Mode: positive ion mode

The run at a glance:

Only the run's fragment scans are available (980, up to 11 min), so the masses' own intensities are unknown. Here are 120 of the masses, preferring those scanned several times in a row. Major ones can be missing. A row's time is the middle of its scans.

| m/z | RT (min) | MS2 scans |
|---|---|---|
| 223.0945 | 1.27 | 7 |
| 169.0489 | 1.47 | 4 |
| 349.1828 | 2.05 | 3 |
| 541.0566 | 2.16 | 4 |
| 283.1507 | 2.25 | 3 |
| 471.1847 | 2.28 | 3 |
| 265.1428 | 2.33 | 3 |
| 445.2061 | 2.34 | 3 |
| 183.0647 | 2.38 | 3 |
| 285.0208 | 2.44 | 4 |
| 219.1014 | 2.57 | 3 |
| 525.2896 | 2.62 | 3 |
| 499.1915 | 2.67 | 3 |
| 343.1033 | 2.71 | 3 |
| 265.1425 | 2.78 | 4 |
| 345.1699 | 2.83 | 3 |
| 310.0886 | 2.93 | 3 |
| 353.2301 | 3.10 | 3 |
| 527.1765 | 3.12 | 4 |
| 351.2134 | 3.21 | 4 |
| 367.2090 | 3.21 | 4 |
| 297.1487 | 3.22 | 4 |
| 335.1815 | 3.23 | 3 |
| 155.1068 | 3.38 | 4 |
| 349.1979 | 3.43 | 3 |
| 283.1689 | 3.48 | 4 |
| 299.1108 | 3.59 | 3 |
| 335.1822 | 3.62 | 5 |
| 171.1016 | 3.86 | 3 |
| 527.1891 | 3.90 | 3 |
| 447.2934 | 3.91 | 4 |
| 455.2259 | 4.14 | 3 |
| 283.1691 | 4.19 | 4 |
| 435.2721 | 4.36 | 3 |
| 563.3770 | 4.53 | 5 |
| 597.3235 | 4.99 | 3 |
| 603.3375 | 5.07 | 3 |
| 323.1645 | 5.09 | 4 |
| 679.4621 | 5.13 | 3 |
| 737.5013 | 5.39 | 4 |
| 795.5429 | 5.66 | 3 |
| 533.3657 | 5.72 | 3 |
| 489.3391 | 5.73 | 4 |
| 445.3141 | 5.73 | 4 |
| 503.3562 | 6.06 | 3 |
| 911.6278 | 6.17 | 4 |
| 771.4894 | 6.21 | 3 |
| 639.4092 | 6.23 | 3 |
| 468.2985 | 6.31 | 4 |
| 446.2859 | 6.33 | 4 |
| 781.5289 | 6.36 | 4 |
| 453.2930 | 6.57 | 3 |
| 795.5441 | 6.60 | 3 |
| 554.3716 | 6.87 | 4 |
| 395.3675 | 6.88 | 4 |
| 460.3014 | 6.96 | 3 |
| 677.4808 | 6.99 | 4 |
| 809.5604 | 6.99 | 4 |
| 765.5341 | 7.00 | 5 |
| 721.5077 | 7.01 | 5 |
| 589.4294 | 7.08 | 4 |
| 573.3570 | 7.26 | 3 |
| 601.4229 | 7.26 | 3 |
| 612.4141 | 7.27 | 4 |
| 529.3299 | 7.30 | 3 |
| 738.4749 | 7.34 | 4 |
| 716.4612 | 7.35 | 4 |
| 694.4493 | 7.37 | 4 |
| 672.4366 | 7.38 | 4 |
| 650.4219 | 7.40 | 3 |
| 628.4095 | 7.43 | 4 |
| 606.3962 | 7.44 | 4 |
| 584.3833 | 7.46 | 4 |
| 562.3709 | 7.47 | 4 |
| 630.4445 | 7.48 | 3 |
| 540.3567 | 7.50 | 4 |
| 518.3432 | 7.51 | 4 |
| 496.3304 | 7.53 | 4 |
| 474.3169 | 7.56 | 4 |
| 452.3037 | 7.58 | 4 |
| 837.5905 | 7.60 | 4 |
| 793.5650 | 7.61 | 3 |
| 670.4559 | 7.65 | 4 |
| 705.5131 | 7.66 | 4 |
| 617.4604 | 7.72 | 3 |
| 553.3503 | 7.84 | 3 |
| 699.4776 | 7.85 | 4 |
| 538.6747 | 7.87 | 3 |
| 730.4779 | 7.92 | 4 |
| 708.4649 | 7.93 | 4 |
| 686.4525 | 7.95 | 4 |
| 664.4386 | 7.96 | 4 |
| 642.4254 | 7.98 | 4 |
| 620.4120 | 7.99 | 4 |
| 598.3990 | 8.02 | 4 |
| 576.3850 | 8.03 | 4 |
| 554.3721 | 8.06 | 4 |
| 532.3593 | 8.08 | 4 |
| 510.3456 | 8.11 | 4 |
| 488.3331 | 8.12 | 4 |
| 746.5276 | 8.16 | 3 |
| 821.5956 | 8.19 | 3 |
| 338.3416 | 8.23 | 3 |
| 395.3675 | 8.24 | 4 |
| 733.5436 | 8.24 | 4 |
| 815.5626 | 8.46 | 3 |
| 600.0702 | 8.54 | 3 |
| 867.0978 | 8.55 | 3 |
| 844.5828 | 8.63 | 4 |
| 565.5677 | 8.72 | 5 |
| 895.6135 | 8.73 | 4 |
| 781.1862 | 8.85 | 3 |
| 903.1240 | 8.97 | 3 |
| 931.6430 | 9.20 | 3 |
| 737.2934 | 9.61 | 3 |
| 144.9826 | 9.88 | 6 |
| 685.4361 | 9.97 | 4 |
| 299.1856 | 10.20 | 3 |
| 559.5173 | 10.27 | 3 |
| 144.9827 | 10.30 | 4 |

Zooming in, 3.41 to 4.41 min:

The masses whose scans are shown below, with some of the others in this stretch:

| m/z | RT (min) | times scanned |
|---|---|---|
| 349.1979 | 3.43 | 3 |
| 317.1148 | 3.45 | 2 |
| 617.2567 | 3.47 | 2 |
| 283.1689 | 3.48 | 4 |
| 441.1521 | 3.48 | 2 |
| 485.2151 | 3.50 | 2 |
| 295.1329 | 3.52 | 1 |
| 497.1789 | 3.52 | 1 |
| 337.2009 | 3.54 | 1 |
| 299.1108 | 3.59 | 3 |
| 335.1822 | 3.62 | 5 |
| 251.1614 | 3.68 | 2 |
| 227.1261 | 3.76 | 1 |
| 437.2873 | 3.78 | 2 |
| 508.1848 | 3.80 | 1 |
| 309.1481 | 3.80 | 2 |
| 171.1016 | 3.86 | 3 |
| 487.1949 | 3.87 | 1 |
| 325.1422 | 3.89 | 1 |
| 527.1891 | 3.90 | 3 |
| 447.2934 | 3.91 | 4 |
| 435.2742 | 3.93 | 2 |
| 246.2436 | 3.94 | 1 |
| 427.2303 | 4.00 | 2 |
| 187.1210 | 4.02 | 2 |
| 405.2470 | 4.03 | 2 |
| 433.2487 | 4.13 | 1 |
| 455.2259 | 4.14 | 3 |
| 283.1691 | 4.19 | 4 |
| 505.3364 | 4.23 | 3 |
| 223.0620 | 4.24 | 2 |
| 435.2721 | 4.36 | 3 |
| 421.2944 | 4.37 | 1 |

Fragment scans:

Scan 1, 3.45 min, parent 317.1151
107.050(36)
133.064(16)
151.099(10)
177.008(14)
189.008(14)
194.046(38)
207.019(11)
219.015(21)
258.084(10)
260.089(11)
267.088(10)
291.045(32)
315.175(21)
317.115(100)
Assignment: Best ion formula, uncertain: C19H18NaO3+. Another ion of the same compound would help confirm this.

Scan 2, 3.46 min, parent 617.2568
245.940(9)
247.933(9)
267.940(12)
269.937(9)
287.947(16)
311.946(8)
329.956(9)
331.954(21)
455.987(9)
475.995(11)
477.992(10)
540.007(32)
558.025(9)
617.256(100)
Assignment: Best ion formula, uncertain: C30H42NaO12+. This scan alone may not settle the call. Some main peaks are unassigned, so the spectrum may be mixed.

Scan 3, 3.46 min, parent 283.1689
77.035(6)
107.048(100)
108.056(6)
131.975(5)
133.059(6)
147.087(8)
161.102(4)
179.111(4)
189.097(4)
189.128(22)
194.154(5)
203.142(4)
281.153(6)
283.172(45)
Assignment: Best ion formula, uncertain: C19H23O2+. This scan alone may not settle the call.
Annotated peaks: 283.172 = C19H23O2+ (precursor); 203.142 = C14H19O+; 107.048 = C7H7O+

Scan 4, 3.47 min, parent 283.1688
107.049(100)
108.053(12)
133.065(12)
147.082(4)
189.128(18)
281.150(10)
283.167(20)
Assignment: Best ion formula, uncertain: C19H23O2+. This scan alone may not settle the call.
Annotated peaks: 283.167 = C19H23O2+ (precursor); 189.128 = C13H17O+; 133.065 = C9H9O+; 107.049 = C7H7O+

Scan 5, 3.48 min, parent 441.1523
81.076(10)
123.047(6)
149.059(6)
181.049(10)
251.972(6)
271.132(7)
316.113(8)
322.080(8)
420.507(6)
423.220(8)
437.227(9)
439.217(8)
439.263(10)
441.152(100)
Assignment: Best ion formula, uncertain: C22H26NaO8+.

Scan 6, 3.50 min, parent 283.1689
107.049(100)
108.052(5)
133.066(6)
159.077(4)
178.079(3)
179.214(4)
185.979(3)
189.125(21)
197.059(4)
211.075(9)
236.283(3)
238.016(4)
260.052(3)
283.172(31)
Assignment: Best ion formula, uncertain: C19H23O2+. This scan alone may not settle the call.
Annotated peaks: 211.075 = C14H11O2+; 107.049 = C7H7O+

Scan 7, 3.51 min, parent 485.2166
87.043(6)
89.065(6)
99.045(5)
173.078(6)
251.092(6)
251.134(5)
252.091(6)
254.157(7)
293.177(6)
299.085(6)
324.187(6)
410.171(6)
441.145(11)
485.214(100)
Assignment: Best ion formula, uncertain: C25H34NaO8+. This scan alone may not settle the call.

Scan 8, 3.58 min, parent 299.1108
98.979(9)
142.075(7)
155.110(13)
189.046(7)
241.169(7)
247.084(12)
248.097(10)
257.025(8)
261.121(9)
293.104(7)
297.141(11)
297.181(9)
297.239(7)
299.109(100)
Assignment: Best ion formula, uncertain: C12H20NaO7+. This scan alone may not settle the call.

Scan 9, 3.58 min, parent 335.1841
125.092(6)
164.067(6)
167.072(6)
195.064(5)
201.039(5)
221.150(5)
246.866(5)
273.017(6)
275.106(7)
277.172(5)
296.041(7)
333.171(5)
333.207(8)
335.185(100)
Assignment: Best ion formula, uncertain: C19H27O5+. This scan alone may not settle the call.

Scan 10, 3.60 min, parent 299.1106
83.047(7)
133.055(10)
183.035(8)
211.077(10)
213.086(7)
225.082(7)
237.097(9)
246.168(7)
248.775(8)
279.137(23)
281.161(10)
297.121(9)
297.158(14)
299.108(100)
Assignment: Best ion formula, uncertain: C12H20NaO7+. This scan alone may not settle the call.

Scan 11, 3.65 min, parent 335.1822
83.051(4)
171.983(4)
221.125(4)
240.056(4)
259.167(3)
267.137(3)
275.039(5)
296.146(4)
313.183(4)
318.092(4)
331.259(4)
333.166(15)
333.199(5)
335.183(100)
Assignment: Best ion formula, uncertain: C17H28NaO5+. This scan alone may not settle the call.

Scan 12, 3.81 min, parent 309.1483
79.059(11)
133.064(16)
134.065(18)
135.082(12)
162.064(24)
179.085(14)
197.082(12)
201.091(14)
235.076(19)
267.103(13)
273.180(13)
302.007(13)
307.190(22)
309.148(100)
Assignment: Best ion formula, uncertain: C20H21O3+. This scan alone may not settle the call.

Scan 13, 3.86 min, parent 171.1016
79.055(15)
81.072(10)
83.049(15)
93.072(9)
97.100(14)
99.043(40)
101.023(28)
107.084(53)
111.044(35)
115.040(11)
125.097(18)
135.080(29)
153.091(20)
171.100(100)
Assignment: Ion C9H15O3+, likely [M+H]+ of C9H14O3; structure open. This scan alone may not settle the call.
Annotated peaks: 171.100 = C9H15O3+ (precursor); 153.091 = C9H13O2+; 135.080 = C9H11O+; 125.097 = C8H13O+; 111.044 = C6H7O2+; 101.023 = C4H5O3+; 99.043 = C5H7O2+; 97.100 = C7H13+; 83.049 = C5H7O+; 79.055 = C6H7+

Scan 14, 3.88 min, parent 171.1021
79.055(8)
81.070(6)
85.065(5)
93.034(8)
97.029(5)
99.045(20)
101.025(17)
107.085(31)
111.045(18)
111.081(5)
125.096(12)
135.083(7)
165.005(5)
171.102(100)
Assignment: Best ion formula, uncertain: C9H15O3+. This scan alone may not settle the call.

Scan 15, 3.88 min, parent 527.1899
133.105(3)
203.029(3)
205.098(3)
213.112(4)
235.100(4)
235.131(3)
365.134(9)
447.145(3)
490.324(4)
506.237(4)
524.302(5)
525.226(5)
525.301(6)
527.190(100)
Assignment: Best ion formula, uncertain: C26H32NaO10+. This scan alone may not settle the call.

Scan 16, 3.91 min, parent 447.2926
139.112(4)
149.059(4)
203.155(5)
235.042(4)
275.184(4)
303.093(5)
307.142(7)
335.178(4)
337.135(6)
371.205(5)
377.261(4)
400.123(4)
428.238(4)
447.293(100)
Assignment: Best ion formula, uncertain: C21H44NaO8+. Another ion of the same compound would help confirm this.

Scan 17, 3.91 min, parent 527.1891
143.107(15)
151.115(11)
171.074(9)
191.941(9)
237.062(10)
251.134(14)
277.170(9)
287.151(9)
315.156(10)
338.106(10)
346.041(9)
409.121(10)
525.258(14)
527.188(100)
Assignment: Best ion formula, uncertain: C26H32NaO10+. This scan alone may not settle the call.

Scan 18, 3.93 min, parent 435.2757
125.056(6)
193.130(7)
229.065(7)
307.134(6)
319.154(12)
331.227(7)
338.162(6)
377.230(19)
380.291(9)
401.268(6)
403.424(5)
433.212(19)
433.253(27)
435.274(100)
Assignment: Best ion formula, uncertain: C25H39O6+. This scan alone may not settle the call.

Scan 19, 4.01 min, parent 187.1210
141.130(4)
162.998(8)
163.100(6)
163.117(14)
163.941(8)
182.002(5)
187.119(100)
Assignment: Best ion formula, uncertain: C10H16N2Na+. Another ion of the same compound would help confirm this.

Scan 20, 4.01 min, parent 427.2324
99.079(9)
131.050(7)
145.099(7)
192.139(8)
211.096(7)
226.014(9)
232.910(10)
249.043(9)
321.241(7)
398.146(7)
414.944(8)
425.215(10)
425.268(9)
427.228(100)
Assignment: Best ion formula, uncertain: C20H36NaO8+. This scan alone may not settle the call.

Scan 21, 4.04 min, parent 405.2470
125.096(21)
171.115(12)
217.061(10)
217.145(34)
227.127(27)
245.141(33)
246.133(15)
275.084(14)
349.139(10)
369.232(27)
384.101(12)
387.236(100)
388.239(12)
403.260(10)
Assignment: Best ion formula, uncertain: C20H37O8+. This scan alone may not settle the call.

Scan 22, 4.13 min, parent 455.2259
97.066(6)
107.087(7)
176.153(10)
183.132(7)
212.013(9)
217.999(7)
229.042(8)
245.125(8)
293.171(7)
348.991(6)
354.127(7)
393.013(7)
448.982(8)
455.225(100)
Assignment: Best ion formula, uncertain: C21H36NaO9+. This scan alone may not settle the call.

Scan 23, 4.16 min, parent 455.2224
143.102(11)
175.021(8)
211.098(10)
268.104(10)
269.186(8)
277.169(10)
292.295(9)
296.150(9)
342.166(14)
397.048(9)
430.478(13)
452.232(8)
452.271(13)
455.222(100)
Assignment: Best ion formula, uncertain: C21H36NaO9+. This scan alone may not settle the call.

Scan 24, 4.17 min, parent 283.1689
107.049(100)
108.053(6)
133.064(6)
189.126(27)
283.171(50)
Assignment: Ion formula C19H23O2+; adduct and structure open. This scan alone may not settle the call.
Annotated peaks: 283.171 = C19H23O2+ (precursor); 107.049 = C7H7O+

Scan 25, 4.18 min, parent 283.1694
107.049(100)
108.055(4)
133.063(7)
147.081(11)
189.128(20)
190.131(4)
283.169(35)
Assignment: Ion C19H23O2+, likely [M+H]+ of C19H22O2; structure open. This scan alone may not settle the call.
Annotated peaks: 283.169 = C19H23O2+ (precursor); 189.128 = C13H17O+; 147.081 = C10H11O+; 107.049 = C7H7O+

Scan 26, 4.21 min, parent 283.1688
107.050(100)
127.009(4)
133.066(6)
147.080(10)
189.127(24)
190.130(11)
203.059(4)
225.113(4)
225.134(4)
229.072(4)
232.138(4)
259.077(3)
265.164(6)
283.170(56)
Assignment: Ion C19H23O2+, likely [M+H]+ of C19H22O2; structure open. This scan alone may not settle the call.
Annotated peaks: 283.170 = C19H23O2+ (precursor); 189.127 = C13H17O+; 147.080 = C10H11O+; 107.050 = C7H7O+

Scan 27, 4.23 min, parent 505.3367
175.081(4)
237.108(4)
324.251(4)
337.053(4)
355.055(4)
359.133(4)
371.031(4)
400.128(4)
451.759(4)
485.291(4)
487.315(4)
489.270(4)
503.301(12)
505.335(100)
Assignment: Best ion formula, uncertain: C24H50NaO9+. Another ion of the same compound would help confirm this.

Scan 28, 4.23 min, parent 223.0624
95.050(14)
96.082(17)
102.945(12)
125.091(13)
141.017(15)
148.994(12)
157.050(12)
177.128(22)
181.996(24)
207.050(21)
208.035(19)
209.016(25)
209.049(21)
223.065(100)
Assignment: Likely siloxane background ion. This scan alone may not settle the call.

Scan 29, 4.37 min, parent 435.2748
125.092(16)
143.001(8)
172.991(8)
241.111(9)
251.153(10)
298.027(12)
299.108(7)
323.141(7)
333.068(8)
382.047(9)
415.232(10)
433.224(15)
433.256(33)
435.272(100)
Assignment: Best ion formula, uncertain: C25H39O6+. This scan alone may not settle the call.

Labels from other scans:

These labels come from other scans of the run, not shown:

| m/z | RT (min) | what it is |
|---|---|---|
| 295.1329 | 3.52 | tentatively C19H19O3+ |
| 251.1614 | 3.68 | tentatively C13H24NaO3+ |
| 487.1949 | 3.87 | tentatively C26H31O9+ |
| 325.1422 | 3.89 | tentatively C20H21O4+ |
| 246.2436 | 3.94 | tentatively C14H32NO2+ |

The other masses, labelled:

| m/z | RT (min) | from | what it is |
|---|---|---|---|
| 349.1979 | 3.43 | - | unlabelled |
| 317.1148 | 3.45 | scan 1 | tentatively C19H18NaO3+ |
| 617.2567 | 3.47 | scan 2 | tentatively C30H42NaO12+ (the spectrum may be mixed) |
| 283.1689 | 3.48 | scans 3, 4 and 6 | tentatively C19H23O2+ |
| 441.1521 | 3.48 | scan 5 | tentatively C22H26NaO8+ |
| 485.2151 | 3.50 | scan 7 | tentatively C25H34NaO8+ |
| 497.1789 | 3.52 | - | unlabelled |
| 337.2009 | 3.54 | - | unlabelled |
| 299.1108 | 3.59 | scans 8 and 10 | tentatively C12H20NaO7+ |
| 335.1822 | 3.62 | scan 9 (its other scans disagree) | tentatively C19H27O5+ |
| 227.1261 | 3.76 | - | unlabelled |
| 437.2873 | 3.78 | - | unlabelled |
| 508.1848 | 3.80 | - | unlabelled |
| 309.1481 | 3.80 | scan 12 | tentatively C20H21O3+ |
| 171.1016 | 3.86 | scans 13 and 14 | probably C9H14O3 [M+H]+ |
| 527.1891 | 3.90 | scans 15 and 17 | tentatively C26H32NaO10+ |
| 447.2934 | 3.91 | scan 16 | tentatively C21H44NaO8+ |
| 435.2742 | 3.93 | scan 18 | tentatively C25H39O6+ |
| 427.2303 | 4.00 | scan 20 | tentatively C20H36NaO8+ |
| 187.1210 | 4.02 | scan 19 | tentatively C10H16N2Na+ |
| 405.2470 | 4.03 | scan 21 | tentatively C20H37O8+ |
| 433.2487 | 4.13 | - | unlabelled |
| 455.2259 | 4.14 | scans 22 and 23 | tentatively C21H36NaO9+ |
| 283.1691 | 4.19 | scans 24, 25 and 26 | probably C19H22O2 [M+H]+ |
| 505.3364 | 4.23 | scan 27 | tentatively C24H50NaO9+ |
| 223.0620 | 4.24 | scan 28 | probably a siloxane background ion |
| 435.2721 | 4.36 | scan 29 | tentatively C25H39O6+ |
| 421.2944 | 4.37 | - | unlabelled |